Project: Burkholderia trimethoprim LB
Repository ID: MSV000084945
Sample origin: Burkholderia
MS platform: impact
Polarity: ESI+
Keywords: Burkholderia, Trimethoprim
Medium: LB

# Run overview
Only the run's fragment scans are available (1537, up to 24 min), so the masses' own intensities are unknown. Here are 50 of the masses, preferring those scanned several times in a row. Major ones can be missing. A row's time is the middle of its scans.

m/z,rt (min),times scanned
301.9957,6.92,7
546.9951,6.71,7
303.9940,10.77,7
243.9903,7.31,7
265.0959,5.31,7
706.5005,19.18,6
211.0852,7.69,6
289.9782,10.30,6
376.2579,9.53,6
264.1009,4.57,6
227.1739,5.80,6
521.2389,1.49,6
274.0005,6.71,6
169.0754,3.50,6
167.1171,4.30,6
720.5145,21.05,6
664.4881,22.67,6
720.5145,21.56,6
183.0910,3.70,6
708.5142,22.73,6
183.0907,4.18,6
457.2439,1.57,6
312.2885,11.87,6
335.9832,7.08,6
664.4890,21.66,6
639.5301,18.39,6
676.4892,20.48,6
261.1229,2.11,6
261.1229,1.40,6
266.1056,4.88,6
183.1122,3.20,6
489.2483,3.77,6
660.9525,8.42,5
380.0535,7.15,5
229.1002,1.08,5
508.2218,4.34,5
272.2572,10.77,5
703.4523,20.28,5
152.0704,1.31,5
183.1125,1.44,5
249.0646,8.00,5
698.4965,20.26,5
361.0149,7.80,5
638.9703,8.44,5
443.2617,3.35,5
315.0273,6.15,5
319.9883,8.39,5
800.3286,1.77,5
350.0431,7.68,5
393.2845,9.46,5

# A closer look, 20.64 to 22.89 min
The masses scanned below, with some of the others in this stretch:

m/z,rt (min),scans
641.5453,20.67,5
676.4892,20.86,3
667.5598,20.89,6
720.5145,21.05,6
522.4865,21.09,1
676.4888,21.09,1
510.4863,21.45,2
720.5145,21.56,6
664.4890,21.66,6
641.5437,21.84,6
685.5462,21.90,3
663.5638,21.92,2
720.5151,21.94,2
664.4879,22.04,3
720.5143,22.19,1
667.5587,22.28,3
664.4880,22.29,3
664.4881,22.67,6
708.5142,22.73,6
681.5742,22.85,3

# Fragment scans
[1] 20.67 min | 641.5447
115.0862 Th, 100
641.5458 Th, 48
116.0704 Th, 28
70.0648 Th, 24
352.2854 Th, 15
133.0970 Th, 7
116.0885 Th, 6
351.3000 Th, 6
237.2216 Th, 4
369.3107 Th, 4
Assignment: C37H73N2O6+; most likely C37H72N2O6 as [M+H]+. No structure assigned. Confidence 0.83.
Fragment ions:
  70.0648 C4H8N+
  115.0862 C5H11N2O+
  116.0704 C5H10NO2+
  133.0970 C5H13N2O2+
  351.3000 C21H39N2O2+
  352.2854 C21H38NO3+
  641.5458 C37H73N2O6+ (precursor)

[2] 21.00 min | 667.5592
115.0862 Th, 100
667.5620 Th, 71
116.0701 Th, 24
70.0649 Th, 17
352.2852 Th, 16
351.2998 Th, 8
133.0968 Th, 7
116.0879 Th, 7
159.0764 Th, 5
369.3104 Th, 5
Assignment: C39H75N2O6+; most likely C39H74N2O6 as [M+H]+. No structure assigned. Confidence 0.88.
Ranked candidates for C39H74N2O6 [M+H]+:
  0.11 CCCCCCC=CCCCCCCCC(O)CC(=O)OC(CCCCCCCCCCCCC)CC(=O)NC(CCCN)C(=O)O (in silico)
  0.89 none of these
Fragment ions:
  70.0649 C4H8N+
  115.0862 C5H11N2O+
  116.0701 C5H10NO2+
  133.0968 C5H13N2O2+
  159.0764 C6H11N2O3+
  351.2998 C21H39N2O2+
  352.2852 C21H38NO3+
  369.3104 C21H41N2O3+
  667.5620 C39H75N2O6+ (precursor)

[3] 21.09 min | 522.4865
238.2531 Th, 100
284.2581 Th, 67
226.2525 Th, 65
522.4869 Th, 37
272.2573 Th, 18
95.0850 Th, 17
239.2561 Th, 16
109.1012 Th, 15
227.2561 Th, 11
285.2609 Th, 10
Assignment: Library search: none. Candidate ion formulas, none certain: C33H64NO3+, score 0.85. If right, neutral C33H63NO3, [M+H]+. Assuming C33H64NO3+: assigned product ions: 284.2581 C17H34NO2+, 272.2573 C16H34NO2+, 238.2531 C16H32N+, 226.2525 C15H32N+, 109.1012 C8H13+, 95.0850 C7H11+.

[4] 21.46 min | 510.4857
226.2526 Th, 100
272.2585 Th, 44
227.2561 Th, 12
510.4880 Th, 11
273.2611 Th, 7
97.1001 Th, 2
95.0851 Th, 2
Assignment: Likely 2-(hexadecanoylamino)hexadecanoic acid, CCCCCCCCCCCCCCCC(=O)NC(CCCCCCCCCCCCCC)C(=O)O or a close isomer (C32H63NO3, [M+H]+). Confidence 0.79. Class: Carboxylic acids and derivatives.
Fragment ions:
  226.2526 C15H32N+
  272.2585 C16H34NO2+
  510.4880 C32H64NO3+ (precursor)

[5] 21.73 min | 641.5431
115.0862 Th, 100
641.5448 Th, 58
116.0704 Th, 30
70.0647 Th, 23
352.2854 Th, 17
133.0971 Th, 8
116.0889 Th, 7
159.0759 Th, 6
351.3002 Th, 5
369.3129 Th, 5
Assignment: C37H73N2O6+; most likely C37H72N2O6 as [M+H]+. No structure assigned. Confidence 0.84.
Fragment ions:
  70.0647 C4H8N+
  115.0862 C5H11N2O+
  116.0704 C5H10NO2+
  133.0971 C5H13N2O2+
  159.0759 C6H11N2O3+
  351.3002 C21H39N2O2+
  352.2854 C21H38NO3+
  369.3129 C21H41N2O3+
  641.5448 C37H73N2O6+ (precursor)

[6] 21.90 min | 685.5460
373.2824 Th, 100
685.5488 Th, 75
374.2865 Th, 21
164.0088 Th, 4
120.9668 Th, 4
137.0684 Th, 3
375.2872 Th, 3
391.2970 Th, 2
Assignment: C40H74N2NaO5+; most likely C40H74N2O5 as [M+Na]+. No structure assigned. Confidence 0.87. Class: Carboxylic acids and derivatives.
Ranked candidates for C40H74N2O5 [M+Na]+:
  0.22 Cepaciamide A, CCCCCCCCCCCCCC(CC(=O)NC1CCCNC1=O)OC(=O)C(O)CCC1CC1CCCCCCCCCCCC
  0.21 CCCCCCCCCCCCCC(CC(=O)NC1CCCNC1=O)OC(=O)C(O)CCCCCCCCC1CC1CCCCCC
  0.57 none of these

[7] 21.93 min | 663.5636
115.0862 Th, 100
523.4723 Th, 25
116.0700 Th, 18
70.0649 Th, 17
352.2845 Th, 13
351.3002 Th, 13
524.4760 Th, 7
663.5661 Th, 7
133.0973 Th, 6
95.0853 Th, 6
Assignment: Elutes with scan 6, and the two masses fit one molecule, C40H74N2O5, as [M+Na]+ there and [M+H]+ here. That would make the ion C40H75N2O5+.
Ranked candidates for C40H74N2O5 [M+H]+:
  0.08 CCCCCCCC=CCCCCCCCC(=O)OC(C=CCCCCCCCC)CCCCCCC(=O)NC(CCCN)C(=O)O
  0.04 CCCCCC=CCC=CCCCCCCCC(=O)OC(CCCCCCCC)CCCCCCCC(=O)NC(CCCN)C(=O)O
  0.03 CCCCCC=CCC=CCCCCCCCCCCCC(=O)OC(CCCCCC)CCCCCC(=O)NC(CCCN)C(=O)O
  0.85 none of these
Fragment ions:
  70.0649 C4H8N+
  95.0853 C7H11+
  115.0862 C5H11N2O+
  116.0700 C5H10NO2+
  133.0973 C5H13N2O2+
  351.3002 C21H39N2O2+
  352.2845 C21H38NO3+
  523.4723 C33H63O4+
  663.5661 C40H75N2O5+ (precursor)

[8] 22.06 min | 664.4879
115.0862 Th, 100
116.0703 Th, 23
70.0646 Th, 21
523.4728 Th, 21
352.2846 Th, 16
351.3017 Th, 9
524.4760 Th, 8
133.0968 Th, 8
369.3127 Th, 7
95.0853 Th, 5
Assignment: Ion formula C35H71NO8P+; adduct and structure open. Some main peaks are unassigned, so the spectrum may be mixed.

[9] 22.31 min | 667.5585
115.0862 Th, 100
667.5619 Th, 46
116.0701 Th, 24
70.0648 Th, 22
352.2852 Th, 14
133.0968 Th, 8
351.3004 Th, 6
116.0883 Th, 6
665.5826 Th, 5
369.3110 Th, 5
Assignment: C39H75N2O6+; most likely C39H74N2O6 as [M+H]+. No structure assigned. Confidence 0.88.
Ranked candidates for C39H74N2O6 [M+H]+:
  0.11 CCCCCCC=CCCCCCCCC(O)CC(=O)OC(CCCCCCCCCCCCC)CC(=O)NC(CCCN)C(=O)O (in silico)
  0.89 none of these
Fragment ions:
  70.0648 C4H8N+
  115.0862 C5H11N2O+
  116.0701 C5H10NO2+
  133.0968 C5H13N2O2+
  351.3004 C21H39N2O2+
  352.2852 C21H38NO3+
  369.3110 C21H41N2O3+
  667.5619 C39H75N2O6+ (precursor)

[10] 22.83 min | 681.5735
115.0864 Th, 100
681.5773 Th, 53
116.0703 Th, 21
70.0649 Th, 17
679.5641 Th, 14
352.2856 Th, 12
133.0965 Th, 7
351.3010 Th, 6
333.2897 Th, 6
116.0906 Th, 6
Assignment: [M+H]+ of C40H76N2O6; a weak lead is CCCCCCCCCCCCCC(CC(=O)NC(CCCN)C(=O)O)OC(=O)CC(O)CCCCCCCC1CC1CCCCCC or something close to it. Confidence 0.53.
Fragment ions:
  70.0649 C4H8N+
  115.0864 C5H11N2O+
  116.0703 C5H10NO2+
  133.0965 C5H13N2O2+
  333.2897 C21H37N2O+
  351.3010 C21H39N2O2+
  352.2856 C21H38NO3+
  681.5773 C40H77N2O6+ (precursor)

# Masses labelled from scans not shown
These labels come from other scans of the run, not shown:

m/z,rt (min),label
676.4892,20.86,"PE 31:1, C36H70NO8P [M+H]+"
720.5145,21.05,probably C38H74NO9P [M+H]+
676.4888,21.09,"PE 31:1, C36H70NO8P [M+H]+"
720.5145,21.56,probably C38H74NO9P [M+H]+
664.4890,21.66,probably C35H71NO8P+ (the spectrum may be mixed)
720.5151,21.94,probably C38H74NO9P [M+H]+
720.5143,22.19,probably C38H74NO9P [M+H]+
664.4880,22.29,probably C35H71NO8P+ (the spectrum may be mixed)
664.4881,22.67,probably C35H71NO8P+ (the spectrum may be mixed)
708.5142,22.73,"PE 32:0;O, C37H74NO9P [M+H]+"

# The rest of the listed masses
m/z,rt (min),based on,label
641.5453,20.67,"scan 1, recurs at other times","probably C37H72N2O6 [M+H]+ (perhaps background, or a peak's tail)"
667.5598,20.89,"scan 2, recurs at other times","probably C39H74N2O6 [M+H]+ (perhaps background, or a peak's tail)"
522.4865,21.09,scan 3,unassigned
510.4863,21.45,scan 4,"likely 2-(hexadecanoylamino)hexadecanoic acid or an isomer, C32H63NO3 [M+H]+"
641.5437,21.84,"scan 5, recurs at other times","probably C37H72N2O6 [M+H]+ (perhaps background, or a peak's tail)"
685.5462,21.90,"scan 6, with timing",probably [M+Na]+ of the molecule that gives 663.5638 (C40H74N2O5)
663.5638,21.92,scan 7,probably C40H74N2O5 [M+H]+
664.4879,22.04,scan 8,probably C35H71NO8P+ (the spectrum may be mixed)
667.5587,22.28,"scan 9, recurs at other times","probably C39H74N2O6 [M+H]+ (perhaps background, or a peak's tail)"
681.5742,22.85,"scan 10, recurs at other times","tentatively CCCCCCCCCCCCCC(CC(=O)NC(CCCN)C(=O)O)OC(=O)CC(O)CCCCCCCC1CC1CCCCCC or an isomer, C40H76N2O6 [M+H]+ (perhaps background, or a peak's tail)"

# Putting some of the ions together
- At 21.92 min, 2 masses probably come from one molecule, C40H74N2O5: 663.5638 [M+H]+ and 685.5462 [M+Na]+.